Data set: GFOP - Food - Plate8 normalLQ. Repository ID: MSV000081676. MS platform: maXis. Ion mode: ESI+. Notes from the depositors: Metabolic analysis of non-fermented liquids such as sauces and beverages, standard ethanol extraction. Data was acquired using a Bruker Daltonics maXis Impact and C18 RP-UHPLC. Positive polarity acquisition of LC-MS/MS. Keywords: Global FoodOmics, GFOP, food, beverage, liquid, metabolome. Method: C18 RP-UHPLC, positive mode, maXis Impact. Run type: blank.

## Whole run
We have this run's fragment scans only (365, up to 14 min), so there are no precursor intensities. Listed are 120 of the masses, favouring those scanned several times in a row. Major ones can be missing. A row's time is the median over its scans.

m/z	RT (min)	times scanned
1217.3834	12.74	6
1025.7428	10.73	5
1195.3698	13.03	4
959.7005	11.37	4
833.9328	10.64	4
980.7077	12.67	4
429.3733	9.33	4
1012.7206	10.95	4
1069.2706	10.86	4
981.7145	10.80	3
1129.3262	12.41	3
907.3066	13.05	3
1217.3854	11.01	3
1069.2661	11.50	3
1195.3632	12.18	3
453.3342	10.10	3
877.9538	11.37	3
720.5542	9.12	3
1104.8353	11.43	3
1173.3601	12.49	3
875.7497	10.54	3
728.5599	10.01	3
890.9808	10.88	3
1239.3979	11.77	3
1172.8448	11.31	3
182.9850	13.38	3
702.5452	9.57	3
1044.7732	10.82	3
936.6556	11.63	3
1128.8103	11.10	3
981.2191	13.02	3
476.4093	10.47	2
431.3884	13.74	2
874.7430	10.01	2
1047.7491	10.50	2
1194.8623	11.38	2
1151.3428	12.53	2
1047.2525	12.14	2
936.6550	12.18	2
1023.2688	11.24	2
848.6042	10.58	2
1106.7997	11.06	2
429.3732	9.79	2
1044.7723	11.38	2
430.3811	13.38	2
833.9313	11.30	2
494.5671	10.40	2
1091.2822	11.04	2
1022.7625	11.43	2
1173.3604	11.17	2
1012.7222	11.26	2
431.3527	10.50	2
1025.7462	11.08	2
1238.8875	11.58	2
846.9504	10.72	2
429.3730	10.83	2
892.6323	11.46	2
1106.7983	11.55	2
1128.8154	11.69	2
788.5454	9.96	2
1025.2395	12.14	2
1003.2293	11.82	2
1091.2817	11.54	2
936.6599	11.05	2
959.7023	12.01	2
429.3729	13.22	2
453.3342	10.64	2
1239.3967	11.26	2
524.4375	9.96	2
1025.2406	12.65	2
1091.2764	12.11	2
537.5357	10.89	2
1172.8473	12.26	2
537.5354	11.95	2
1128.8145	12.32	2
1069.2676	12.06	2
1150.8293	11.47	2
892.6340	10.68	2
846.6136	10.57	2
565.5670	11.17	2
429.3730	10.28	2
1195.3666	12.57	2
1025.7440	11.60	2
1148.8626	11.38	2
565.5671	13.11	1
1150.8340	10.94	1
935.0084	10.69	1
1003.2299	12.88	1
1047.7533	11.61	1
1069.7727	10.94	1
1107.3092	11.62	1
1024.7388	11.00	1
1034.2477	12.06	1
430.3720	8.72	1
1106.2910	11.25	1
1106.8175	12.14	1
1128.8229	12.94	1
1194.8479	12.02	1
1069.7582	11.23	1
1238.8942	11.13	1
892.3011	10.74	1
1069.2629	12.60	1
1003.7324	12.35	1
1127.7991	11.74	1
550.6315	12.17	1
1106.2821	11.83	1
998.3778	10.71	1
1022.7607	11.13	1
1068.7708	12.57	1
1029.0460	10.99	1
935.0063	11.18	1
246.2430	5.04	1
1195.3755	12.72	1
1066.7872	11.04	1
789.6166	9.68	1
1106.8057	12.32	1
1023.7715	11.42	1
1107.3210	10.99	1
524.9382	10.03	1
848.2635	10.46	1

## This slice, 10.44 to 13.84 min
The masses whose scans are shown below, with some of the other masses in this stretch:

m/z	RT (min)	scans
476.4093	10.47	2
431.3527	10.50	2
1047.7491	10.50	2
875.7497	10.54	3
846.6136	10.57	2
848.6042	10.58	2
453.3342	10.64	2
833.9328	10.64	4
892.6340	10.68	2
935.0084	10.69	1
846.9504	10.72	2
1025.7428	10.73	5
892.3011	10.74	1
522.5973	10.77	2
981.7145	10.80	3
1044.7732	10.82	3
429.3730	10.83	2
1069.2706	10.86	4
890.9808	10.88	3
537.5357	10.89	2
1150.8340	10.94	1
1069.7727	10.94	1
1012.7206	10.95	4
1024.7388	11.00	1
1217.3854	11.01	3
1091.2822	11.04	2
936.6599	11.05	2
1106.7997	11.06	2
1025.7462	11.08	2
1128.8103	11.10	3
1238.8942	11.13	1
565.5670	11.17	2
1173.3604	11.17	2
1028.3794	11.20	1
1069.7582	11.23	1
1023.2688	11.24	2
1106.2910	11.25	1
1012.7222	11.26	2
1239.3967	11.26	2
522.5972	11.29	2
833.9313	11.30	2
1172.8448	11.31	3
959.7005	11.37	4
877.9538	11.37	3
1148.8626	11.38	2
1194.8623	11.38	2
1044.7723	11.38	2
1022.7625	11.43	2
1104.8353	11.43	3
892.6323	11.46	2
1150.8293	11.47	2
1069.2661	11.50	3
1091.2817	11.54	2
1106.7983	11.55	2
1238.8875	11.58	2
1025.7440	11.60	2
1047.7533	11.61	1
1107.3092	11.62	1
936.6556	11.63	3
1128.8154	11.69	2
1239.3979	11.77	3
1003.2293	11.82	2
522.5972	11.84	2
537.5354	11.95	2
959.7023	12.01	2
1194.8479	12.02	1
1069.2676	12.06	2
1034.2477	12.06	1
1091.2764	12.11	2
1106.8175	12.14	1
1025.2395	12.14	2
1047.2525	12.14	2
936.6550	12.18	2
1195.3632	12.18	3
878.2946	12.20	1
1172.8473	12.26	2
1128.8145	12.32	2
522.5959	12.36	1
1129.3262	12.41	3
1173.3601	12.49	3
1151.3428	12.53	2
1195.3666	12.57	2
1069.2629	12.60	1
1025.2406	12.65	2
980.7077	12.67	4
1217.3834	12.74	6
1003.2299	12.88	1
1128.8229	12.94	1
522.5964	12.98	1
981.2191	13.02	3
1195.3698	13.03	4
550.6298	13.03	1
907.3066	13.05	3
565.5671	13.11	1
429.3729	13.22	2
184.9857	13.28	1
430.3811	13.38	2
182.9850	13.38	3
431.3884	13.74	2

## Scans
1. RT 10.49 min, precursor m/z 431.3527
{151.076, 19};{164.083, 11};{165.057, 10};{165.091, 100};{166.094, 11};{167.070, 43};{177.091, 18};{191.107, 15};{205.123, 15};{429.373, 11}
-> Best ion formula, uncertain: C28H47O3+. A better scan would help confirm this.
Possible structures for C28H46O3 [M+H]+ (probability): 6% CC1=C(C)C2=C(CCC(C)(CCCC(C)CCCC(C)CCCC(C)C)O2)C(=O)C1=O; 3% CC(=CCC1=C(O)C(C)=C(C)C(=O)C1=O)CCCC(C)CCCC(C)CCCC(C)C; 3% Cc1c(O)cc2c(c1C)OC(C)(CCCC(C)CCCC(C)CCCC(C)C)CC2=O; 88% not listed
Peak assignments: 151.076 C9H11O2+; 164.083 C10H12O2+•; 165.091 C10H13O2+; 167.070 C9H11O3+; 177.091 C11H13O2+; 191.107 C12H15O2+; 205.123 C13H17O2+

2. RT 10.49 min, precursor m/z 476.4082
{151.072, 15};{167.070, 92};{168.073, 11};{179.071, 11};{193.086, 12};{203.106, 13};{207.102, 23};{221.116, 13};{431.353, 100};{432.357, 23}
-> Ranked ion formulas (unconfirmed): C30H54NO3+ 0.36.

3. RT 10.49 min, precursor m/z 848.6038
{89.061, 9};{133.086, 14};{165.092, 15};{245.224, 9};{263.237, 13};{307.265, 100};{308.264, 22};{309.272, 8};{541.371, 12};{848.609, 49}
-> Not annotated.

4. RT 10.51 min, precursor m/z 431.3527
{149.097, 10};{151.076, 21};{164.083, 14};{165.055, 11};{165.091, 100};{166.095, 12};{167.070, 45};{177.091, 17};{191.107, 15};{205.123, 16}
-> Best ion formula, uncertain: C28H47O3+. A better scan would help confirm this.
Possible structures for C28H46O3 [M+H]+ (probability): 6% CC1=C(C)C2=C(CCC(C)(CCCC(C)CCCC(C)CCCC(C)C)O2)C(=O)C1=O; 3% CC(=CCC1=C(O)C(C)=C(C)C(=O)C1=O)CCCC(C)CCCC(C)CCCC(C)C; 3% Cc1c(O)cc2c(c1C)OC(C)(CCCC(C)CCCC(C)CCCC(C)C)CC2=O; 88% not listed
Peak assignments: 149.097 C10H13O+; 151.076 C9H11O2+; 164.083 C10H12O2+•; 165.055 C9H9O3+; 165.091 C10H13O2+; 167.070 C9H11O3+; 177.091 C11H13O2+; 191.107 C12H15O2+; 205.123 C13H17O2+

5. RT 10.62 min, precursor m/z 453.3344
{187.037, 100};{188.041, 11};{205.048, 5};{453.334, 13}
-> Best ion formula, uncertain: C28H46NaO3+.
Possible structures for C28H46O3 [M+Na]+ (probability): 11% Cc1c(O)cc2c(c1C=O)OC(C)(CCCC(C)CCCC(C)CCCC(C)C)CC2; 10% Cc1cc(O)c(C=O)c2c1OC(C)(CCCC(C)CCCC(C)CCCC(C)C)CC2; 6% CC(=O)c1c(O)ccc2c1OC(C)(CCCC(C)CCCC(C)CCCC(C)C)CC2; 4% CC(=O)c1cc2c(cc1O)OC(C)(CCCC(C)CCCC(C)CCCC(C)C)CC2; 69% not listed
Peak assignments: 187.037 C9H8NaO3+; 453.334 C28H46NaO3+ precursor

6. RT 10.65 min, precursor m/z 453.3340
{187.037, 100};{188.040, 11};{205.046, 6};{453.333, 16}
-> Best ion formula, uncertain: C28H46NaO3+.
Possible structures for C28H46O3 [M+Na]+ (probability): 11% Cc1c(O)cc2c(c1C=O)OC(C)(CCCC(C)CCCC(C)CCCC(C)C)CC2; 10% Cc1cc(O)c(C=O)c2c1OC(C)(CCCC(C)CCCC(C)CCCC(C)C)CC2; 6% CC(=O)c1c(O)ccc2c1OC(C)(CCCC(C)CCCC(C)CCCC(C)C)CC2; 4% CC(=O)c1cc2c(cc1O)OC(C)(CCCC(C)CCCC(C)CCCC(C)C)CC2; 69% not listed
Peak assignments: 187.037 C9H8NaO3+; 453.333 C28H46NaO3+ precursor

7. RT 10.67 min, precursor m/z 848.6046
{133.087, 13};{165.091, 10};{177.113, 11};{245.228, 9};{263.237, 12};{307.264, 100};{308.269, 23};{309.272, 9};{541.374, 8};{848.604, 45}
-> No confident match or formula.

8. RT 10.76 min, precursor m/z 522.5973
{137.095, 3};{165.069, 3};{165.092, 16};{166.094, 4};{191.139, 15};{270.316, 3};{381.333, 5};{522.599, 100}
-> The ion is C36H76N+. A better scan would help confirm this.

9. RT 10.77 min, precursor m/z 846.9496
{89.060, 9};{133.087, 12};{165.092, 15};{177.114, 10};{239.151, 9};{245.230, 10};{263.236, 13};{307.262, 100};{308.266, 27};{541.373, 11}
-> Low-mass fragments fit 165.092 C10H13O2+, 89.060 C4H9O2+.

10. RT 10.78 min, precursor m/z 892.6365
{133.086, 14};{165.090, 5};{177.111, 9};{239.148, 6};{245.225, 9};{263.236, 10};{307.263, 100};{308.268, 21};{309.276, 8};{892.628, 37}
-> Unknown.

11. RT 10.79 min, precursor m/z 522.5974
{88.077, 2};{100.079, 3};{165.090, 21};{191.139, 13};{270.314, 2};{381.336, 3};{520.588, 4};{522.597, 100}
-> The ion is C36H76N+. A better scan would help confirm this.

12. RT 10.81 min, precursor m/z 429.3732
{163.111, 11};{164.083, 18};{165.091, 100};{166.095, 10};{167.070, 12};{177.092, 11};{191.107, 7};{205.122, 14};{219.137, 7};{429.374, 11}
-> Best ion formula, uncertain: C29H49O2+.
Peak assignments: 163.111 C11H15O+; 164.083 C10H12O2+•; 165.091 C10H13O2+; 191.107 C12H15O2+; 205.122 C13H17O2+; 219.137 C14H19O2+; 429.374 C29H49O2+ precursor

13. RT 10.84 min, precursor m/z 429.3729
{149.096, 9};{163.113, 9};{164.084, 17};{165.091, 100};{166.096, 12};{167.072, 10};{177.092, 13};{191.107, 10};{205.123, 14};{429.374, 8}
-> Ion C29H49O2+, likely [M+H]+ of C29H48O2; structure open.
Peak assignments: 149.096 C10H13O+; 164.084 C10H12O2+•; 165.091 C10H13O2+; 177.092 C11H13O2+; 191.107 C12H15O2+; 205.123 C13H17O2+; 429.374 C29H49O2+ precursor

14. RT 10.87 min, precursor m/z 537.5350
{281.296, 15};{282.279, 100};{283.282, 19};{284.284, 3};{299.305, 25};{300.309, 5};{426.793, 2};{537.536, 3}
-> Tentatively N-[2-(hexadecanoylamino)ethyl]hexadecanamide, CCCCCCCCCCCCCCCC(=O)NCCNC(=O)CCCCCCCCCCCCCCC or a related isomer (C34H68N2O2, [M+H]+). Likely class: Fatty Acyls.
Peak assignments: 281.296 C18H37N2+; 282.279 C18H36NO+; 299.305 C18H39N2O+; 537.536 C34H69N2O2+ precursor

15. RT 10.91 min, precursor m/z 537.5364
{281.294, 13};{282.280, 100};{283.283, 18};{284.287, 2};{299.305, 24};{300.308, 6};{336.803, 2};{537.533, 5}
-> Tentatively N-[2-(hexadecanoylamino)ethyl]hexadecanamide, CCCCCCCCCCCCCCCC(=O)NCCNC(=O)CCCCCCCCCCCCCCC or a related isomer (C34H68N2O2, [M+H]+). Likely class: Fatty Acyls.
Peak assignments: 281.294 C18H37N2+; 282.280 C18H36NO+; 299.305 C18H39N2O+; 537.533 C34H69N2O2+ precursor

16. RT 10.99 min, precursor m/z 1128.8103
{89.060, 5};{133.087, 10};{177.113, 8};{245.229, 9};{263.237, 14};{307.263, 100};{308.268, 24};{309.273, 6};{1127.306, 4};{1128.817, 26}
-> Low-mass fragments fit 89.060 C4H9O2+.

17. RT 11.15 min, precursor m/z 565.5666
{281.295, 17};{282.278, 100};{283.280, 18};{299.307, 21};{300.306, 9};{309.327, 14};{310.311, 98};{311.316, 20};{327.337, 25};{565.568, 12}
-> Tentatively N-[2-(hexadecanoylamino)ethyl]octadecanamide, CCCCCCCCCCCCCCCCCC(=O)NCCNC(=O)CCCCCCCCCCCCCCC or a related isomer (C36H72N2O2, [M+H]+). Likely class: Fatty Acyls.
Possible structures for C36H72N2O2 [M+H]+ (probability): 43% N-[2-(hexadecanoylamino)ethyl]octadecanamide, CCCCCCCCCCCCCCCCCC(=O)NCCNC(=O)CCCCCCCCCCCCCCC; 57% not listed
Peak assignments: 281.295 C18H37N2+; 282.278 C18H36NO+; 299.307 C18H39N2O+; 309.327 C20H41N2+; 310.311 C20H40NO+; 327.337 C20H43N2O+; 565.568 C36H73N2O2+ precursor

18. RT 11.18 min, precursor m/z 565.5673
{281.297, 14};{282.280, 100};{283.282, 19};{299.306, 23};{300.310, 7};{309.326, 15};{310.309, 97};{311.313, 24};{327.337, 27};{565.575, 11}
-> Tentatively N-[2-(hexadecanoylamino)ethyl]octadecanamide, CCCCCCCCCCCCCCCCCC(=O)NCCNC(=O)CCCCCCCCCCCCCCC or a related isomer (C36H72N2O2, [M+H]+). Likely class: Fatty Acyls.
Possible structures for C36H72N2O2 [M+H]+ (probability): 43% N-[2-(hexadecanoylamino)ethyl]octadecanamide, CCCCCCCCCCCCCCCCCC(=O)NCCNC(=O)CCCCCCCCCCCCCCC; 57% not listed
Peak assignments: 282.280 C18H36NO+; 299.306 C18H39N2O+; 309.326 C20H41N2+; 310.309 C20H40NO+; 327.337 C20H43N2O+

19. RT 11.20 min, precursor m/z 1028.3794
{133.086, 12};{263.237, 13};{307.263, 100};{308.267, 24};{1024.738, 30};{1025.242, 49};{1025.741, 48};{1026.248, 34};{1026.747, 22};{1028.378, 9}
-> Unassigned.

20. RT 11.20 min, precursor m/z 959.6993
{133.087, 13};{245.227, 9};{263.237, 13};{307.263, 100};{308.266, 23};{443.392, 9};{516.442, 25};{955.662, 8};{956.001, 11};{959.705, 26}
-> Unassigned.

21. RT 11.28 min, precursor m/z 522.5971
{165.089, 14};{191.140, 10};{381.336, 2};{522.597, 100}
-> The ion is C36H76N+. A better scan would help confirm this.

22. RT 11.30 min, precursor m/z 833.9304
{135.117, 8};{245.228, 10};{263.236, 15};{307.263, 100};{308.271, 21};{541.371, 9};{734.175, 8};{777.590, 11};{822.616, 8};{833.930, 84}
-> Low-mass fragments fit 135.117 C10H15+.

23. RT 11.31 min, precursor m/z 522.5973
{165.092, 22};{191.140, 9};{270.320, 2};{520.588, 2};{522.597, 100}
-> Best ion formula, uncertain: C36H76N+. A better scan would help confirm this.

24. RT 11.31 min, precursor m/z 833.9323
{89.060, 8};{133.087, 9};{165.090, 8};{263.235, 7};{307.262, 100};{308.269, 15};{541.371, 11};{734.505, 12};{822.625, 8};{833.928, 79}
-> Low-mass fragments fit 89.060 C4H9O2+.

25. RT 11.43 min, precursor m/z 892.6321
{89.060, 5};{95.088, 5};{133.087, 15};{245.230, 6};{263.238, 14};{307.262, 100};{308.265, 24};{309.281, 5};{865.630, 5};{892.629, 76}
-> Low-mass fragments fit 89.060 C4H9O2+.

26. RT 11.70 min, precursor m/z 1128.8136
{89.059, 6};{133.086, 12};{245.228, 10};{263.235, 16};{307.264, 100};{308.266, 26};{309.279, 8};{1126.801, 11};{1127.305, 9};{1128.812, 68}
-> Low-mass fragments fit 89.059 C4H9O2+.

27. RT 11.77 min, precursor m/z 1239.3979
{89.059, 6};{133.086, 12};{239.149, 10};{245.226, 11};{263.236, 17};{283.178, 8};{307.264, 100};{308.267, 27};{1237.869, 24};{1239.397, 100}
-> Low-mass fragments fit 89.059 C4H9O2+.

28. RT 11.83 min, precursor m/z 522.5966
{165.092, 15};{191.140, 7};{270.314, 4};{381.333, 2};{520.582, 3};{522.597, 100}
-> Best ion formula, uncertain: C36H76N+. A better scan would help confirm this.

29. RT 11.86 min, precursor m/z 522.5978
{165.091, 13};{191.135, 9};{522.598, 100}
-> The ion is C36H76N+. A better scan would help confirm this.

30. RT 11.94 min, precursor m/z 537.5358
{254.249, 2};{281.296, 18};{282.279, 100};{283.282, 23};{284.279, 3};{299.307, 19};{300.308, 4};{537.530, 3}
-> Tentatively N-[2-(hexadecanoylamino)ethyl]hexadecanamide, CCCCCCCCCCCCCCCC(=O)NCCNC(=O)CCCCCCCCCCCCCCC or a related isomer (C34H68N2O2, [M+H]+).
Peak assignments: 281.296 C18H37N2+; 282.279 C18H36NO+; 299.307 C18H39N2O+; 537.530 C34H69N2O2+ precursor

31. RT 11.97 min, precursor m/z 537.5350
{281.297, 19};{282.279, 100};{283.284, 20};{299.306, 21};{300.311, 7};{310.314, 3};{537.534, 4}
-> Tentatively N-[2-(hexadecanoylamino)ethyl]hexadecanamide, CCCCCCCCCCCCCCCC(=O)NCCNC(=O)CCCCCCCCCCCCCCC or a related isomer (C34H68N2O2, [M+H]+).
Peak assignments: 282.279 C18H36NO+; 299.306 C18H39N2O+; 537.534 C34H69N2O2+ precursor

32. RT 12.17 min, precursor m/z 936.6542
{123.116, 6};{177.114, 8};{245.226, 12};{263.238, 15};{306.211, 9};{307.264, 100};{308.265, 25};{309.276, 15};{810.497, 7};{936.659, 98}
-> Low-mass fragments fit 123.116 C9H15+.

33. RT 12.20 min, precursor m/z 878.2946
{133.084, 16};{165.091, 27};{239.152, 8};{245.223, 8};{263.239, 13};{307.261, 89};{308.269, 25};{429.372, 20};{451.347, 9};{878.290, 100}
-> Unassigned.

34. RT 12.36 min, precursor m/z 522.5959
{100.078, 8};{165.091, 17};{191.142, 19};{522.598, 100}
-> Best ion formula, uncertain: C36H76N+. A better scan would help confirm this.

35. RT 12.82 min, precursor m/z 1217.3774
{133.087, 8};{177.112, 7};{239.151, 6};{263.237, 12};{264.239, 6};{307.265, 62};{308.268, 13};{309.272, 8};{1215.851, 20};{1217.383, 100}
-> Not annotated.

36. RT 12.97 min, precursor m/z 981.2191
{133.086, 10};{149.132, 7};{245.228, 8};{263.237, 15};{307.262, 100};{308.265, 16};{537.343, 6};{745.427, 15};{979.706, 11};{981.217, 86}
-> Low-mass fragments fit 149.132 C11H17+.

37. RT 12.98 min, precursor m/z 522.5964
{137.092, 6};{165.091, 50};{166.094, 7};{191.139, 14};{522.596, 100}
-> Best ion formula, uncertain: C36H76N+. A better scan would help confirm this.

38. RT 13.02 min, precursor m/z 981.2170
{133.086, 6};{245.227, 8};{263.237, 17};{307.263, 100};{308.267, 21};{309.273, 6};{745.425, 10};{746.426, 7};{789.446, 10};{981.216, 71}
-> Unknown.

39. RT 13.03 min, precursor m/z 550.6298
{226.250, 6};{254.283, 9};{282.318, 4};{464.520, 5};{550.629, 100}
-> Best ion formula, uncertain: C38H80N+.
Possible structures for C38H80N [M]+ (probability): 11% tridodecyl(ethyl)azanium, CCCCCCCCCCCC[N+](CC)(CCCCCCCCCCCC)CCCCCCCCCCCC; 3% trioctyl(tetradecyl)azanium, CCCCCCCCCCCCCC[N+](CCCCCCCC)(CCCCCCCC)CCCCCCCC; 86% not listed
Peak assignments: 254.283 C17H36N+; 464.520 C32H66N+ (C6H14 lost); 550.629 C38H80N+ precursor

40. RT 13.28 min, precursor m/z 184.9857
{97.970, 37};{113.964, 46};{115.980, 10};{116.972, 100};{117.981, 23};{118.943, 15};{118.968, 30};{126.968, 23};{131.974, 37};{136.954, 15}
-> Likely inorganic or metal-containing ion. A better scan would help confirm this.

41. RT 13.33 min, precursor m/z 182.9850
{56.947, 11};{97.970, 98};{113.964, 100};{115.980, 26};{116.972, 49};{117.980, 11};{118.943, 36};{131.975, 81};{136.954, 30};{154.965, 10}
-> Likely inorganic or metal-containing ion.

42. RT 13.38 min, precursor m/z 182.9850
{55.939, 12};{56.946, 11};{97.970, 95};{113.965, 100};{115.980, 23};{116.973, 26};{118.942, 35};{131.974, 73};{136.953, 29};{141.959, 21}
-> Likely inorganic or metal-containing ion.

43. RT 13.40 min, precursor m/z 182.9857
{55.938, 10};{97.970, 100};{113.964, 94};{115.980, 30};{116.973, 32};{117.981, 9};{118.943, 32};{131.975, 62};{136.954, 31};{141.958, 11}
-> Likely inorganic or metal-containing ion.

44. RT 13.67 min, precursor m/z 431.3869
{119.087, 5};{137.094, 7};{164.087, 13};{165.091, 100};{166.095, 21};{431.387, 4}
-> Ranked ion formulas (unconfirmed): C29H51O2+ 0.17.

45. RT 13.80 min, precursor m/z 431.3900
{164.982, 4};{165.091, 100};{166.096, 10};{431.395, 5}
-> Likely alpha-Tocopherol, Cc1c(C)c2c(c(C)c1O)CCC(C)(CCCC(C)CCCC(C)CCCC(C)C)O2 or a close isomer (C29H50O2, [M+H]+). Likely class: Prenol lipids. A better scan would help confirm this.
Possible structures for C29H50O2 [M+H]+ (probability): 11% alpha-Tocopherol, Cc1c(C)c2c(c(C)c1O)CCC(C)(CCCC(C)CCCC(C)CCCC(C)C)O2; 89% not listed
Peak assignments: 165.091 C10H13O2+

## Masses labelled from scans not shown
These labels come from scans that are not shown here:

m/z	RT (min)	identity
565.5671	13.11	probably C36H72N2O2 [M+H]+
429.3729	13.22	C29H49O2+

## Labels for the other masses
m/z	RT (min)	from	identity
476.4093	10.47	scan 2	unassigned
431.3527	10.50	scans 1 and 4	tentatively C28H47O3+
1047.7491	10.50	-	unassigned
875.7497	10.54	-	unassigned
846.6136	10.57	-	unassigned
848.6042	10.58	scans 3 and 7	unassigned
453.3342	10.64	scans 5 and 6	tentatively C28H46NaO3+
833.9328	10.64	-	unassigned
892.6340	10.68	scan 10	unassigned
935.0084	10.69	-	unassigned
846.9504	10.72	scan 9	unassigned
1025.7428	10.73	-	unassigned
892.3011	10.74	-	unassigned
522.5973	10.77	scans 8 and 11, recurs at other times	probably C36H76N+ (perhaps background, or a peak's tail)
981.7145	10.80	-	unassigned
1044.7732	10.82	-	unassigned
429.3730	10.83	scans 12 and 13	probably C29H48O2 [M+H]+
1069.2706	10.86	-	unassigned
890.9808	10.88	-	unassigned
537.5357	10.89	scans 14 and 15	tentatively N-[2-(hexadecanoylamino)ethyl]hexadecanamide or an isomer, C34H68N2O2 [M+H]+, usually a lab contaminant
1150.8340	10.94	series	probably an ethoxylated polymer, one of a series 44.026 Da apart in neutral mass
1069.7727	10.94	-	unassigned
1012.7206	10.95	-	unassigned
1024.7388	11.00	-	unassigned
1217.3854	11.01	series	probably an ethoxylated polymer, one of a series 44.026 Da apart in neutral mass
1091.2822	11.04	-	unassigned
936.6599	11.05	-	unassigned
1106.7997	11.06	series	probably an ethoxylated polymer, one of a series 44.026 Da apart in neutral mass
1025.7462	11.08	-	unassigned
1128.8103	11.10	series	probably an ethoxylated polymer, one of a series 44.026 Da apart in neutral mass
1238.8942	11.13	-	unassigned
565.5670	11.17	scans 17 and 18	tentatively N-[2-(hexadecanoylamino)ethyl]octadecanamide or an isomer, C36H72N2O2 [M+H]+, usually a lab contaminant
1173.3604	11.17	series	probably an ethoxylated polymer, one of a series 44.026 Da apart in neutral mass
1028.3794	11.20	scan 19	unassigned
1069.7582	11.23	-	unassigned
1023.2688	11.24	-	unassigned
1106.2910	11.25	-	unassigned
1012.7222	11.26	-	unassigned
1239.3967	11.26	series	probably an ethoxylated polymer, one of a series 44.026 Da apart in neutral mass
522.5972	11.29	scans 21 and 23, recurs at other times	probably C36H76N+ (perhaps background, or a peak's tail)
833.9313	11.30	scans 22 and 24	unassigned
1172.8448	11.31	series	probably an ethoxylated polymer, one of a series 44.026 Da apart in neutral mass
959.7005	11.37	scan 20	unassigned
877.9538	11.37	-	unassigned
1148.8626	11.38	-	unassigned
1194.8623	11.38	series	probably an ethoxylated polymer, one of a series 44.026 Da apart in neutral mass
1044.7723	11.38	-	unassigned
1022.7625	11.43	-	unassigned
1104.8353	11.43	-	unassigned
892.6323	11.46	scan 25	unassigned
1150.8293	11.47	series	probably an ethoxylated polymer, one of a series 44.026 Da apart in neutral mass
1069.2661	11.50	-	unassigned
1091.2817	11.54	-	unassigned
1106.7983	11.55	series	probably an ethoxylated polymer, one of a series 44.026 Da apart in neutral mass
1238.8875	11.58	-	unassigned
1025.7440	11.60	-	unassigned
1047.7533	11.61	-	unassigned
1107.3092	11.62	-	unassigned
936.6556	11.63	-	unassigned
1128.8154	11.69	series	probably an ethoxylated polymer, one of a series 44.026 Da apart in neutral mass
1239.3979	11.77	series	probably an ethoxylated polymer, one of a series 44.026 Da apart in neutral mass
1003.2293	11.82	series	probably an ethoxylated polymer, one of a series 44.026 Da apart in neutral mass
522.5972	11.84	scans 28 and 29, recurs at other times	tentatively C36H76N+ (perhaps background, or a peak's tail)
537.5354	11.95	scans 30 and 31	tentatively N-[2-(hexadecanoylamino)ethyl]hexadecanamide or an isomer, C34H68N2O2 [M+H]+, usually a lab contaminant
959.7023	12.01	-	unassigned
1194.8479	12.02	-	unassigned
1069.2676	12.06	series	probably an ethoxylated polymer, one of a series 44.026 Da apart in neutral mass
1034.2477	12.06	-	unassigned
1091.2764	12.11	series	probably an ethoxylated polymer, one of a series 44.026 Da apart in neutral mass
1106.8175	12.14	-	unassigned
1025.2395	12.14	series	probably an ethoxylated polymer, one of a series 44.026 Da apart in neutral mass
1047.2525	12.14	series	probably an ethoxylated polymer, one of a series 44.026 Da apart in neutral mass
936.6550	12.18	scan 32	unassigned
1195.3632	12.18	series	probably an ethoxylated polymer, one of a series 44.026 Da apart in neutral mass
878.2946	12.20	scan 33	unassigned
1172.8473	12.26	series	probably an ethoxylated polymer, one of a series 44.026 Da apart in neutral mass
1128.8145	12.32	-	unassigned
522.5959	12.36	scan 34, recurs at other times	tentatively C36H76N+ (perhaps background, or a peak's tail)
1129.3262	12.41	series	probably an ethoxylated polymer, one of a series 44.026 Da apart in neutral mass
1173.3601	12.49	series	probably an ethoxylated polymer, one of a series 44.026 Da apart in neutral mass
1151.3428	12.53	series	probably an ethoxylated polymer, one of a series 44.026 Da apart in neutral mass
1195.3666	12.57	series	probably an ethoxylated polymer, one of a series 44.026 Da apart in neutral mass
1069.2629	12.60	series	probably an ethoxylated polymer, one of a series 44.026 Da apart in neutral mass
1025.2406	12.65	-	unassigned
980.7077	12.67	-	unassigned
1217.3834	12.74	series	probably an ethoxylated polymer, one of a series 44.026 Da apart in neutral mass
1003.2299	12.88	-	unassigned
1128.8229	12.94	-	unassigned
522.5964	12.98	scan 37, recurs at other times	tentatively C36H76N+ (perhaps background, or a peak's tail)
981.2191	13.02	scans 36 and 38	unassigned
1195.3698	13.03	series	probably an ethoxylated polymer, one of a series 44.026 Da apart in neutral mass
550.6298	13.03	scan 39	tentatively C38H80N+
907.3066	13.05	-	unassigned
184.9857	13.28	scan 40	probably an inorganic or metal-containing ion
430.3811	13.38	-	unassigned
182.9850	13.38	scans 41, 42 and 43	probably an inorganic or metal-containing ion
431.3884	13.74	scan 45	likely alpha-Tocopherol or an isomer, C29H50O2 [M+H]+